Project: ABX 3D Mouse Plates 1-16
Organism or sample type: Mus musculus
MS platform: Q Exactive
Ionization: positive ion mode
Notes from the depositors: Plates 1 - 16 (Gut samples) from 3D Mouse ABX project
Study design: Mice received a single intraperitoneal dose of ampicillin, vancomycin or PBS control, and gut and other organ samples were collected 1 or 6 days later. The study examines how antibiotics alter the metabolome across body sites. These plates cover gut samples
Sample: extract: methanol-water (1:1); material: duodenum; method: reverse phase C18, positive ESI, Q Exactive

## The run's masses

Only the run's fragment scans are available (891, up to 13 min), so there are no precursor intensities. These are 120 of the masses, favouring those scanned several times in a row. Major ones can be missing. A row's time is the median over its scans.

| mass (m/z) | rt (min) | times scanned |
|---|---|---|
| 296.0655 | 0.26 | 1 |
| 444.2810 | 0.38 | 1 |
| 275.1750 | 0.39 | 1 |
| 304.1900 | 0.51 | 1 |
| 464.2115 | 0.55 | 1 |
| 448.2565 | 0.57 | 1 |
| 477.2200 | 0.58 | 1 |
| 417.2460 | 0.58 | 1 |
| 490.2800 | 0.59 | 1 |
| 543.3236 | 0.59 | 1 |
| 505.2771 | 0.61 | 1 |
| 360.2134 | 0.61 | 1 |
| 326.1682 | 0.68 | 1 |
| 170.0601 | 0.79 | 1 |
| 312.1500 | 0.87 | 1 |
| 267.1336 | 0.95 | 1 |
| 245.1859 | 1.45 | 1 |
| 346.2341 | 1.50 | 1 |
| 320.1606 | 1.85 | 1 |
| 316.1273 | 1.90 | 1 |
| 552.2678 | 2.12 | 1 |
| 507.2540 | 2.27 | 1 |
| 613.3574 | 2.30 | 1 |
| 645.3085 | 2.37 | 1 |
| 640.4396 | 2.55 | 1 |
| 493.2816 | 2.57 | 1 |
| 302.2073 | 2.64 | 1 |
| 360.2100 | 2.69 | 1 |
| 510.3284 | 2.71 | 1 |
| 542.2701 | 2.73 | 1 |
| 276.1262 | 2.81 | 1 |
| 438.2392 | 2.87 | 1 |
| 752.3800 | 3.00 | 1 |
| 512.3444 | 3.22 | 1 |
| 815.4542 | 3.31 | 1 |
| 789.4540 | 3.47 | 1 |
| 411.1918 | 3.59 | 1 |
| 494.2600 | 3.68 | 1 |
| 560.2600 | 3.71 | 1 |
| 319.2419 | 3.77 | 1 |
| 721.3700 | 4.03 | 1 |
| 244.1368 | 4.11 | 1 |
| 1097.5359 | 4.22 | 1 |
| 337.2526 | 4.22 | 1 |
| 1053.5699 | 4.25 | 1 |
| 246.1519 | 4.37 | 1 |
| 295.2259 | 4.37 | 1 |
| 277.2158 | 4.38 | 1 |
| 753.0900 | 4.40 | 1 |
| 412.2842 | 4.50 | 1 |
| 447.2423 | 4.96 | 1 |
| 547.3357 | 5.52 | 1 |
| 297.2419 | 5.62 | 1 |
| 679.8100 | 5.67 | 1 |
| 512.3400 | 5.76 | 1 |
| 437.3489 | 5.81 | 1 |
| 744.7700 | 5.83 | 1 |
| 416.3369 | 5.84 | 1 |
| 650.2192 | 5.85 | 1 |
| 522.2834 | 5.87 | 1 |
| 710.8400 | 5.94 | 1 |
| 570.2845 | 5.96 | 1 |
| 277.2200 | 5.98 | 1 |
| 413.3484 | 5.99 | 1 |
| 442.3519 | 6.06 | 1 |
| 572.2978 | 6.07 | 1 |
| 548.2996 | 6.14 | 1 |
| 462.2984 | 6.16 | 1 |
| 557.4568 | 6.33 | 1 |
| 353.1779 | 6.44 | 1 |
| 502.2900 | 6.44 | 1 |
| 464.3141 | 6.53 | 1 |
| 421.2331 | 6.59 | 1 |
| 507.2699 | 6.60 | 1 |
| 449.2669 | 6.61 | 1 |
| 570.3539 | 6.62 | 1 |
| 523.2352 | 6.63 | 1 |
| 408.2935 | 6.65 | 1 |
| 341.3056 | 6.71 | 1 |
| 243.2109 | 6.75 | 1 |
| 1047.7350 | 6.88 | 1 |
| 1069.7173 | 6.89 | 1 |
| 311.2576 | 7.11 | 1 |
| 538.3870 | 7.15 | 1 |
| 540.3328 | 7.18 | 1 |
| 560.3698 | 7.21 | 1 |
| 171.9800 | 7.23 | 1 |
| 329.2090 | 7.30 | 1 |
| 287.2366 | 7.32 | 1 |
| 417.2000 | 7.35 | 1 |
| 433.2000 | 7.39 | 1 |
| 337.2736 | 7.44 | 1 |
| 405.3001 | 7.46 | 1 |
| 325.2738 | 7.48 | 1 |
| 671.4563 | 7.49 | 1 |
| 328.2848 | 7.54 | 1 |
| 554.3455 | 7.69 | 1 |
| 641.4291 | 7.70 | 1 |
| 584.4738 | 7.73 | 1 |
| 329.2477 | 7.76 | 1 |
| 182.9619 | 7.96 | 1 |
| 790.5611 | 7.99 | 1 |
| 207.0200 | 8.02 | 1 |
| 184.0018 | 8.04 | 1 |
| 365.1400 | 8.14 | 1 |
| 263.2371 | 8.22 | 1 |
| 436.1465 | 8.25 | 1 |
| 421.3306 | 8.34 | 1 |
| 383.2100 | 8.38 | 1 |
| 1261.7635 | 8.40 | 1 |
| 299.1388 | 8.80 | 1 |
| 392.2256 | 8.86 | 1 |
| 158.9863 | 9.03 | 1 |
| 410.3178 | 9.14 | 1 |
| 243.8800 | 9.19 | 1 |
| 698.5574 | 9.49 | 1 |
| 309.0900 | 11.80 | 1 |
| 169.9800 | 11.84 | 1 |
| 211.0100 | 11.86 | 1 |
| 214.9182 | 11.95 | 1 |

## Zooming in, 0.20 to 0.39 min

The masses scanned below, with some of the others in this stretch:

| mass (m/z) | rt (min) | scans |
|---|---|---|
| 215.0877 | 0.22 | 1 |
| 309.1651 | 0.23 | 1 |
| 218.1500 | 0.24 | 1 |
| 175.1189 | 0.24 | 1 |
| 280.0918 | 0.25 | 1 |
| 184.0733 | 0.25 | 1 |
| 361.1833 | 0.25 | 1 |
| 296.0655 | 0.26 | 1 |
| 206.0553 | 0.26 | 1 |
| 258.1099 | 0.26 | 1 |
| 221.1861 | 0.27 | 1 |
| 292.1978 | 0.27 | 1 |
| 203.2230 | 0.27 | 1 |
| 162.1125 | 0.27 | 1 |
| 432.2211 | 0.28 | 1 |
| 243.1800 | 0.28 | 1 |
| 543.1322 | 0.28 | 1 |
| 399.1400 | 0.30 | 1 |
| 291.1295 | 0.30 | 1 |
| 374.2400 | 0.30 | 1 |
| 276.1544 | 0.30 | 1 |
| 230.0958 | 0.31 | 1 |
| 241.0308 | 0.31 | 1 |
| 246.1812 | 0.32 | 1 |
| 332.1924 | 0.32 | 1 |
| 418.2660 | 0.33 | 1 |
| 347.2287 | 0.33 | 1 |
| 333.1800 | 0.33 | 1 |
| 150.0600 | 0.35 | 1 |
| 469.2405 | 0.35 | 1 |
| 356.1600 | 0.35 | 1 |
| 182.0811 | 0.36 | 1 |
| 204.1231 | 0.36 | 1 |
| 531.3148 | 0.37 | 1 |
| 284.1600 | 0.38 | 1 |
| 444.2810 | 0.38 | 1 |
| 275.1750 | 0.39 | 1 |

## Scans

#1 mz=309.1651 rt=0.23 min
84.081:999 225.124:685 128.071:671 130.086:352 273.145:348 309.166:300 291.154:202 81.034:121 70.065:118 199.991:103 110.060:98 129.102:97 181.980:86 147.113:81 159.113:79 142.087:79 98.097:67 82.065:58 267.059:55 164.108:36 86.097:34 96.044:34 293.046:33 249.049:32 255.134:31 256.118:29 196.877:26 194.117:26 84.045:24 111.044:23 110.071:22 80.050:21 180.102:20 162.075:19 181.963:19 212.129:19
[M+H]+ of C12H24N2O7. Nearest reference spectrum fructosyl-lysine, NC(CCCCNCC(=O)C(O)C(O)C(O)CO)C(=O)O; the fit is partial, so an isomer is as likely.
Annotated peaks:
- m/z 80.050 C5H6N+
- m/z 81.034 C5H5O+
- m/z 82.065 C5H8N+
- m/z 84.081 C5H10N+
- m/z 86.097 C5H12N+
- m/z 96.044 C5H6NO+
- m/z 98.097 C6H12N+
- m/z 110.060 C6H8NO+
- m/z 111.044 C6H7O2+
- m/z 128.071 C6H10NO2+
- m/z 130.086 C6H12NO2+
- m/z 147.113 C6H15N2O2+
- m/z 159.113 C7H15N2O2+
- m/z 164.108 C10H14NO+
- m/z 180.102 C10H14NO2+
- m/z 212.129 C11H18NO3+
- m/z 225.124 C11H17N2O3+
- m/z 255.134 C12H19N2O4+ loss of 3 H2O
- m/z 256.118 C12H18NO5+ loss of 2 H2O + NH3
- m/z 273.145 C12H21N2O5+ loss of 2 H2O
- m/z 291.154 C12H23N2O6+ loss of H2O
- m/z 309.166 C12H25N2O7+ (precursor)

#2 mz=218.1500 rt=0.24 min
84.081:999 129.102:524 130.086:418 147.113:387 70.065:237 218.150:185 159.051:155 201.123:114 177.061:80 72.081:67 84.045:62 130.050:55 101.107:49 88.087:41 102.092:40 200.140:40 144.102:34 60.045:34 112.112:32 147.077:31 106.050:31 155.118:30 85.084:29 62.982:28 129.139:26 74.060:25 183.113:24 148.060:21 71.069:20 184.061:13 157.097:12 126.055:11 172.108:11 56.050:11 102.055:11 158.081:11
Level 3: related to the [M+H]+ ion of Lys-C4:0, CCCC(=O)NC(CCCCN)C(=O)O, with +N -CH (+0.9952 Da). Likely C9H19N3O3, observed as [M+H]+. The scaffold is a hypothesis.
Annotated peaks:
- m/z 56.050 C3H6N+
- m/z 70.065 C4H8N+
- m/z 72.081 C4H10N+
- m/z 74.060 C3H8NO+
- m/z 84.081 C5H10N+
- m/z 101.107 C5H13N2+
- m/z 102.092 C5H12NO+
- m/z 129.102 C6H13N2O+ loss of C3H7NO2
- m/z 130.086 C6H12NO2+ loss of C3H8N2O
- m/z 147.113 C6H15N2O2+ loss of C3H5NO
- m/z 155.118 C8H15N2O+ loss of CH5NO2
- m/z 183.113 C9H15N2O2+ loss of H2O + NH3
- m/z 200.140 C9H18N3O2+ loss of H2O
- m/z 201.123 C9H17N2O3+ loss of NH3
- m/z 218.150 C9H20N3O3+ (precursor)

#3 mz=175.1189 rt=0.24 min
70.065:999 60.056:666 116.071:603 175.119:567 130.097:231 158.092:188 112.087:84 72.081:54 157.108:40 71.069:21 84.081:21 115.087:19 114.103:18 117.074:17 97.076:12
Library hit: Arginine; C6H14N4O2; [M+H]+; N=C(N)NCCCC(N)C(=O)O. Class: Organic acids and derivatives / Carboxylic acids and derivatives.
Annotated peaks:
- m/z 70.065 C4H8N+
- m/z 72.081 C4H10N+
- m/z 112.087 C5H10N3+ loss of CH5NO2
- m/z 114.103 C5H12N3+ loss of CH3NO2
- m/z 115.087 C5H11N2O+ loss of CH4N2O
- m/z 116.071 C5H10NO2+ loss of CH5N3
- m/z 130.097 C5H12N3O+ loss of CH3NO
- m/z 157.108 C6H13N4O+ loss of H2O
- m/z 158.092 C6H12N3O2+ loss of NH3
- m/z 175.119 C6H15N4O2+ (precursor)

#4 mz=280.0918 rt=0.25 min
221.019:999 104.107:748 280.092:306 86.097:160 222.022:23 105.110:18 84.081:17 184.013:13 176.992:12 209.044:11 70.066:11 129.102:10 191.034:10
Glycero-3-phosphocholine, C[N+](C)(C)CCOP(=O)([O-])OCC(O)CO; C8H20NO6P, [M+Na]+. No standard was run. Confidence 0.98. Likely class: Glycerophospholipids.
Annotated peaks:
- m/z 86.097 C5H12N+
- m/z 104.107 C5H14NO+ choline
- m/z 221.019 C5H11NaO6P+ loss of C3H9N
- m/z 280.092 C8H20NNaO6P+ (precursor)
Candidates for C8H20NO6P [M+Na]+, with the chance of each:
- 98% Glycero-3-phosphocholine, C[N+](C)(C)CCOP(=O)([O-])OCC(O)CO
- 2% none of these

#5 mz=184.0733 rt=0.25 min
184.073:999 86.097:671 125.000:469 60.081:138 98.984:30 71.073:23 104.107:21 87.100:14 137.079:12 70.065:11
Ion formula C5H15NO4P+; adduct and structure open. Confidence 1.00.
Annotated peaks:
- m/z 60.081 C3H10N+
- m/z 86.097 C5H12N+ loss of H3PO4
- m/z 98.984 H4O4P+ loss of C5H11N
- m/z 125.000 C2H6O4P+ loss of C3H9N
- m/z 184.073 C5H15NO4P+ (precursor)
Candidates for C5H14NO4P [M]+, with the chance of each:
- 48% Phosphocholine, C[N+](C)(C)CCOP(=O)([O-])O
- 52% none of these

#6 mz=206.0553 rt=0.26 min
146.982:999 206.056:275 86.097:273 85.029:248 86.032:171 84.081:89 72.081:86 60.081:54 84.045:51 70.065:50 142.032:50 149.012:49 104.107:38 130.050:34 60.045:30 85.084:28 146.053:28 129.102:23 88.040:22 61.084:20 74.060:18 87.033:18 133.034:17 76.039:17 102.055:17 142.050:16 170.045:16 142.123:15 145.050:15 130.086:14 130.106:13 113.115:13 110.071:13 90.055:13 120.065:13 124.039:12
[M+Na]+ of C5H14NO4P; best candidate, uncertain: Phosphocholine, C[N+](C)(C)CCOP(=O)([O-])O. Confidence 0.65.
Annotated peaks:
- m/z 60.081 C3H10N+
- m/z 70.065 C4H8N+
- m/z 72.081 C4H10N+
- m/z 84.045 C4H6NO+
- m/z 84.081 C5H10N+
- m/z 86.097 C5H12N+
- m/z 146.982 C2H5NaO4P+ loss of C3H9N
- m/z 206.056 C5H14NNaO4P+ (precursor)
Candidates for C5H14NO4P [M+Na]+, with the chance of each:
- 65% Phosphocholine, C[N+](C)(C)CCOP(=O)([O-])O
- 35% none of these

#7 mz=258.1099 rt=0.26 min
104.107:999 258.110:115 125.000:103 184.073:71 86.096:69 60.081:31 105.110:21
Comes out with scan 4, and together they fit one molecule, C8H20NO6P, as [M+Na]+ there and [M+H]+ here. Going by this scan only: Glycero-3-phosphocholine, C8H21NO6P, [M]+, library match (level 2). SMILES C[N+](C)(C)CCOP(=O)(O)OCC(O)CO.
Annotated peaks:
- m/z 60.081 C3H10N+
- m/z 86.096 C5H12N+
- m/z 104.107 C5H14NO+
- m/z 125.000 C2H6O4P+
- m/z 184.073 C5H15NO4P+ loss of C3H6O2
- m/z 258.110 C8H21NO6P+ (precursor)

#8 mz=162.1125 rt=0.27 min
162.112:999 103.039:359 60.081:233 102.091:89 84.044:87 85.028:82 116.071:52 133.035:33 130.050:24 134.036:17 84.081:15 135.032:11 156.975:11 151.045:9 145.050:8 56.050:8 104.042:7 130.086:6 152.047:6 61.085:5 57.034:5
Ion formula C7H16NO3+; adduct and structure open. Confidence 1.00. Likely class: Organonitrogen compounds.
Annotated peaks:
- m/z 60.081 C3H10N+
- m/z 84.044 C4H6NO+
- m/z 84.081 C5H10N+ loss of C2H6O3
- m/z 85.028 C4H5O2+
- m/z 102.091 C5H12NO+ loss of C2H4O2
- m/z 103.039 C4H7O3+ loss of C3H9N
- m/z 116.071 C5H10NO2+ loss of C2H6O
- m/z 162.112 C7H16NO3+ (precursor)

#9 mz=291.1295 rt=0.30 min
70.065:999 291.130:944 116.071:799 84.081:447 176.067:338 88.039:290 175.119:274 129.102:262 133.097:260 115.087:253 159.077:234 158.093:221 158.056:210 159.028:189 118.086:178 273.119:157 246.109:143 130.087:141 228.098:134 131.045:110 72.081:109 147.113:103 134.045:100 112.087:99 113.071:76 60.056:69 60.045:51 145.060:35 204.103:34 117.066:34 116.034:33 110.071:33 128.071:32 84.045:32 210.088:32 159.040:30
[M+H]+ of C10H18N4O6. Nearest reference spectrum Argininosuccinic acid, N=C(NCCCC(N)C(=O)O)NC(CC(=O)O)C(=O)O; the fit is partial, so an isomer is as likely. Class: Organic acids and derivatives > Carboxylic acids and derivatives.
Annotated peaks:
- m/z 70.065 C4H8N+
- m/z 72.081 C4H10N+
- m/z 88.039 C3H6NO2+
- m/z 112.087 C5H10N3+
- m/z 113.071 C5H9N2O+
- m/z 115.087 C5H11N2O+
- m/z 116.071 C5H10NO2+
- m/z 131.045 C4H7N2O3+
- m/z 133.097 C5H13N2O2+
- m/z 134.045 C4H8NO4+
- m/z 158.056 C5H8N3O3+
- m/z 159.077 C6H11N2O3+
- m/z 176.067 C5H10N3O4+
- m/z 210.088 C9H12N3O3+
- m/z 228.098 C9H14N3O4+ loss of CH5NO2
- m/z 246.109 C9H16N3O5+ loss of CH3NO
- m/z 273.119 C10H17N4O5+ loss of H2O
- m/z 291.130 C10H19N4O6+ (precursor)

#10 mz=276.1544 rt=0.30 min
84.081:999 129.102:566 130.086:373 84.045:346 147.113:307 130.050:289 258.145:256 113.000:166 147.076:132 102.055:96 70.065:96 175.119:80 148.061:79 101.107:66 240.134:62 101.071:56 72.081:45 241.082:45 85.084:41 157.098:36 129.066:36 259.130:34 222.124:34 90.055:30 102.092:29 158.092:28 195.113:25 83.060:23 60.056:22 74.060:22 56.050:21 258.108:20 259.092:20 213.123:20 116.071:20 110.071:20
Likely formula C11H21N3O5 ([M+H]+, ion C11H22N3O5+). Confidence 0.99. Likely class: Carboxylic acids and derivatives.
Annotated peaks:
- m/z 70.065 C4H8N+
- m/z 72.081 C4H10N+
- m/z 84.045 C4H6NO+
- m/z 84.081 C5H10N+
- m/z 101.071 C4H9N2O+
- m/z 101.107 C5H13N2+
- m/z 102.055 C4H8NO2+
- m/z 129.102 C6H13N2O+
- m/z 130.050 C5H8NO3+
- m/z 130.086 C6H12NO2+
- m/z 147.076 C5H11N2O3+
- m/z 147.113 C6H15N2O2+
- m/z 148.061 C5H10NO4+
- m/z 240.134 C11H18N3O3+ loss of 2 H2O
- m/z 258.145 C11H20N3O4+ loss of H2O
Candidates for C11H21N3O5 [M+H]+, with the chance of each:
- 44% H-Glu-Lys-OH, NCCCCC(NC(=O)C(N)CCC(=O)O)C(=O)O
- 20% gamma-Glutamyllysine, NCCCCC(NC(=O)CCC(N)C(=O)O)C(=O)O
- 11% lysylglutamic acid, NCCCCC(N)C(=O)NC(CCC(=O)O)C(=O)O
- 25% none of these

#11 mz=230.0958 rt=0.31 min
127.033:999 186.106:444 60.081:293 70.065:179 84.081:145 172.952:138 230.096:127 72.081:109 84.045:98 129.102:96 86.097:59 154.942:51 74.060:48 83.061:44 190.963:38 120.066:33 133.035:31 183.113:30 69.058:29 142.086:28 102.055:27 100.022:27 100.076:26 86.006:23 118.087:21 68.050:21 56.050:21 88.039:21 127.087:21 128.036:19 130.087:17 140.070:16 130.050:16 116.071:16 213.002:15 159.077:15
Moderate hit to Ergothioneine, c1[nH]c(=S)[nH]c1CC(C(=O)[O-])[N+](C)(C)C; C9H15N3O2S as [M+H]+. The formula is firmer than the structure.
Annotated peaks:
- m/z 60.081 C3H10N+
- m/z 68.050 C4H6N+
- m/z 83.061 C4H7N2+
- m/z 86.006 C3H4NS+
- m/z 100.022 C4H6NS+
- m/z 127.033 C5H7N2S+
- m/z 186.106 C8H16N3S+ loss of CO2
- m/z 230.096 C9H16N3O2S+ (precursor)

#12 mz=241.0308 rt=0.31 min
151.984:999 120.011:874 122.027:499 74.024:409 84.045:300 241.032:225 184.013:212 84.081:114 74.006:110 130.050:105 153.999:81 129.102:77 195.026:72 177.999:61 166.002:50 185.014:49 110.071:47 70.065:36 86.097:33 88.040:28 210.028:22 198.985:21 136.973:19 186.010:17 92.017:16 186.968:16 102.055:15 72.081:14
Putatively Cystine (C6H12N2O4S2, [M+H]+): NC(CSSCC(N)C(=O)O)C(=O)O.
Annotated peaks:
- m/z 74.006 C2H4NS+
- m/z 74.024 C2H4NO2+
- m/z 88.040 C3H6NO2+
- m/z 92.017 C2H6NOS+
- m/z 120.011 C3H6NO2S+
- m/z 122.027 C3H8NO2S+
- m/z 136.973 C3H5O2S2+
- m/z 151.984 C3H6NO2S2+ loss of C3H7NO2
- m/z 153.999 C3H8NO2S2+ loss of C3H5NO2
- m/z 177.999 C5H8NO2S2+ loss of CH5NO2
- m/z 195.026 C5H11N2O2S2+ loss of CH2O2
- m/z 241.032 C6H13N2O4S2+ (precursor)

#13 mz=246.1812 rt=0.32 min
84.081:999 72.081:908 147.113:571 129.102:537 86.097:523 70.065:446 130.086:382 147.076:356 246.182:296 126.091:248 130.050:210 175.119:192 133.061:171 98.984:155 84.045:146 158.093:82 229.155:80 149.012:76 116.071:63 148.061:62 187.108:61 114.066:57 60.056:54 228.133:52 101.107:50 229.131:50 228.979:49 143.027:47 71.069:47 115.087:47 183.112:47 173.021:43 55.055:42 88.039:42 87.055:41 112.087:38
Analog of Lysyl-Isoleucine (CCC(C)C(NC(=O)C(N)CCCCN)C(=O)O); mass difference -14.0157, -CH2. That gives C11H23N3O3 ([M+H]+). Treat the relationship as a lead only.
Annotated peaks:
- m/z 55.055 C4H7+
- m/z 70.065 C4H8N+
- m/z 72.081 C4H10N+
- m/z 84.045 C4H6NO+
- m/z 84.081 C5H10N+
- m/z 86.097 C5H12N+
- m/z 87.055 C3H7N2O+
- m/z 88.039 C3H6NO2+
- m/z 101.107 C5H13N2+
- m/z 115.087 C5H11N2O+
- m/z 116.071 C5H10NO2+
- m/z 129.102 C6H13N2O+
- m/z 130.050 C5H8NO3+
- m/z 130.086 C6H12NO2+
- m/z 133.061 C4H9N2O3+
- m/z 147.076 C5H11N2O3+ loss of C6H13N
- m/z 147.113 C6H15N2O2+ loss of C5H9NO
- m/z 229.155 C11H21N2O3+ loss of NH3
- m/z 246.182 C11H24N3O3+ (precursor)

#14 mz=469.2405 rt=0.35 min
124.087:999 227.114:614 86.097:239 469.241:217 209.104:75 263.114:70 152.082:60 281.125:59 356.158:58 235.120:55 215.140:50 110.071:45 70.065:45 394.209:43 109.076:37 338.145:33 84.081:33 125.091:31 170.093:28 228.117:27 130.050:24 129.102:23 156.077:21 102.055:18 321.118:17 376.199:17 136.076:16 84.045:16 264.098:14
Likely formula C20H32N6O7 ([M+H]+, ion C20H33N6O7+). Confidence 0.99. Likely class: Polypeptides.
Annotated peaks:
- m/z 70.065 C4H8N+
- m/z 86.097 C5H12N+
- m/z 110.071 C5H8N3+
- m/z 124.087 C6H10N3+
- m/z 152.082 C7H10N3O+
- m/z 209.104 C9H13N4O2+
- m/z 215.140 C10H19N2O3+
- m/z 227.114 C9H15N4O3+
- m/z 235.120 C11H15N4O2+
- m/z 281.125 C12H17N4O4+
- m/z 356.158 C14H22N5O6+
- m/z 394.209 C18H28N5O5+ loss of C2H5NO2
- m/z 469.241 C20H33N6O7+ (precursor)
Candidates for C20H32N6O7 [M+H]+, with the chance of each:
- 21% CCC(C)C(N)C(=O)NC(CCC(=O)O)C(=O)NC(Cc1cn(C)cn1)C(=O)NCC(=O)O (in silico)
- 79% none of these

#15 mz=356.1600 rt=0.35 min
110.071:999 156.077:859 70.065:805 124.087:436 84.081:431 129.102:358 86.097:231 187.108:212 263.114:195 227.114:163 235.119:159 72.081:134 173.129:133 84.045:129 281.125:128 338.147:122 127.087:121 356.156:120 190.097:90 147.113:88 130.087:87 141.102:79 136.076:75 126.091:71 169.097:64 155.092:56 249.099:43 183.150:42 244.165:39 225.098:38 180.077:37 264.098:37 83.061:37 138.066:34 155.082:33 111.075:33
Fragments with one fitting formula: 173.129 C8H17N2O2+, 169.097 C8H13N2O2+, 156.077 C6H10N3O2+, 155.092 C6H11N4O+, 147.113 C6H15N2O2+, 136.076 C8H10NO+, 130.087 C6H12NO2+, 129.102 C6H13N2O+, 127.087 C6H11N2O+, 124.087 C6H10N3+, 110.071 C5H8N3+, 86.097 C5H12N+, 84.081 C5H10N+, 84.045 C4H6NO+, 72.081 C4H10N+, 70.065 C4H8N+. Possible markers: 110.071 (histidine immonium), 86.097 (leucine or isoleucine immonium), 84.081 (lysine or pipecolate immonium). Formula: undetermined. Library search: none.

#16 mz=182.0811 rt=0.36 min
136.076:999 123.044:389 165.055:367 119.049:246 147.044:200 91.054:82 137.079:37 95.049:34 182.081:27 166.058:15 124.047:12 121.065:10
C9H11NO3, seen as [M+H]+. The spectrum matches Tyrosine, NC(Cc1ccc(O)cc1)C(=O)O (MSI level 2).
Annotated peaks:
- m/z 91.054 C7H7+ loss of C2H5NO3
- m/z 95.049 C6H7O+ loss of C3H5NO2
- m/z 119.049 C8H7O+ loss of CH5NO2
- m/z 121.065 C8H9O+ loss of CH3NO2
- m/z 123.044 C7H7O2+ loss of C2H5NO
- m/z 136.076 C8H10NO+ loss of CH2O2
- m/z 147.044 C9H7O2+ loss of H2O + NH3
- m/z 165.055 C9H9O3+ loss of NH3
- m/z 182.081 C9H12NO3+ (precursor)

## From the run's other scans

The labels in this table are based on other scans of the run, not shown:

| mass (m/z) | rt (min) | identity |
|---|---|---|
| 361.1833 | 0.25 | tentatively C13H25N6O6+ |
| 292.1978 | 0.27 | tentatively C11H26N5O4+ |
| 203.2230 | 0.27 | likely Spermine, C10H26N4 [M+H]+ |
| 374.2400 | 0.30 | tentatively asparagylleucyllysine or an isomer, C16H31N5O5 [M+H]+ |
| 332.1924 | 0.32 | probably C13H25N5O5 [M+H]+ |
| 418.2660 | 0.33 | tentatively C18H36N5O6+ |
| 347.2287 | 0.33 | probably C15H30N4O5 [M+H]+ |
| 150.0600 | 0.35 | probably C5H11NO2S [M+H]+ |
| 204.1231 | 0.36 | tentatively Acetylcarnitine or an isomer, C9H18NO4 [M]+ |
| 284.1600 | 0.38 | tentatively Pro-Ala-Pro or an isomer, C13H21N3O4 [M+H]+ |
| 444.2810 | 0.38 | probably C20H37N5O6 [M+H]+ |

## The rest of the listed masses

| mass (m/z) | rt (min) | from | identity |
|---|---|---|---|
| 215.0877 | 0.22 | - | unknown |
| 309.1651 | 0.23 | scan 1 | tentatively fructosyl-lysine or an isomer, C12H24N2O7 [M+H]+ |
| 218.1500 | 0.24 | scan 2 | probably C9H19N3O3 [M+H]+ |
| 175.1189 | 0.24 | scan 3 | putatively Arginine, C6H14N4O2 [M+H]+ |
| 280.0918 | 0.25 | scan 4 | Glycero-3-phosphocholine, C8H20NO6P [M+Na]+ |
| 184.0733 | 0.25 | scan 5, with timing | probably [M+H]+ of the molecule that gives 206.0553 (tentatively Phosphocholine) |
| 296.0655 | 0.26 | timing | probably [M+K]+ of the molecule that gives 280.0918 (Glycero-3-phosphocholine) |
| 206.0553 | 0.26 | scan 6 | tentatively Phosphocholine, C5H14NO4P [M+Na]+ |
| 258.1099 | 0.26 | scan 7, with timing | putatively Glycero-3-phosphocholine, C8H21NO6P [M]+, though it may just be [M+H]+ of the molecule that gives 280.0918 (Glycero-3-phosphocholine) |
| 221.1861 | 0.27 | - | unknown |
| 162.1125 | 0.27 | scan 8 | C7H16NO3+ |
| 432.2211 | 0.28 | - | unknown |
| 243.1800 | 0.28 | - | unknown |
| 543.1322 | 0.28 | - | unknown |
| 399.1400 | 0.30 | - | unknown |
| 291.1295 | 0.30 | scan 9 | tentatively Argininosuccinic acid or an isomer, C10H18N4O6 [M+H]+ |
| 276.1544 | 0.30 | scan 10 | probably C11H21N3O5 [M+H]+ |
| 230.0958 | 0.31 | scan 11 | tentatively Ergothioneine or an isomer, C9H15N3O2S [M+H]+ |
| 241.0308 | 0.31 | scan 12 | putatively Cystine, C6H12N2O4S2 [M+H]+ |
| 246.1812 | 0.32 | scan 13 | probably C11H23N3O3 [M+H]+ |
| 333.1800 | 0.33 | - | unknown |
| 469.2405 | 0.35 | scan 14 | probably C20H32N6O7 [M+H]+ |
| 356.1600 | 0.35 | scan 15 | unknown |
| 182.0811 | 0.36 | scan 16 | putatively Tyrosine, C9H11NO3 [M+H]+ |
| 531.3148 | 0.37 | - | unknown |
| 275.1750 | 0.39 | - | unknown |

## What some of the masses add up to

- At 0.25 min, 2 masses probably come from one molecule, Glycero-3-phosphocholine (C8H20NO6P): 280.0918 [M+Na]+ and 296.0655 [M+K]+.
- At 0.26 min, 2 masses probably come from one molecule, tentatively Phosphocholine (C5H14NO4P): 206.0553 [M+Na]+ and 184.0733 [M+H]+.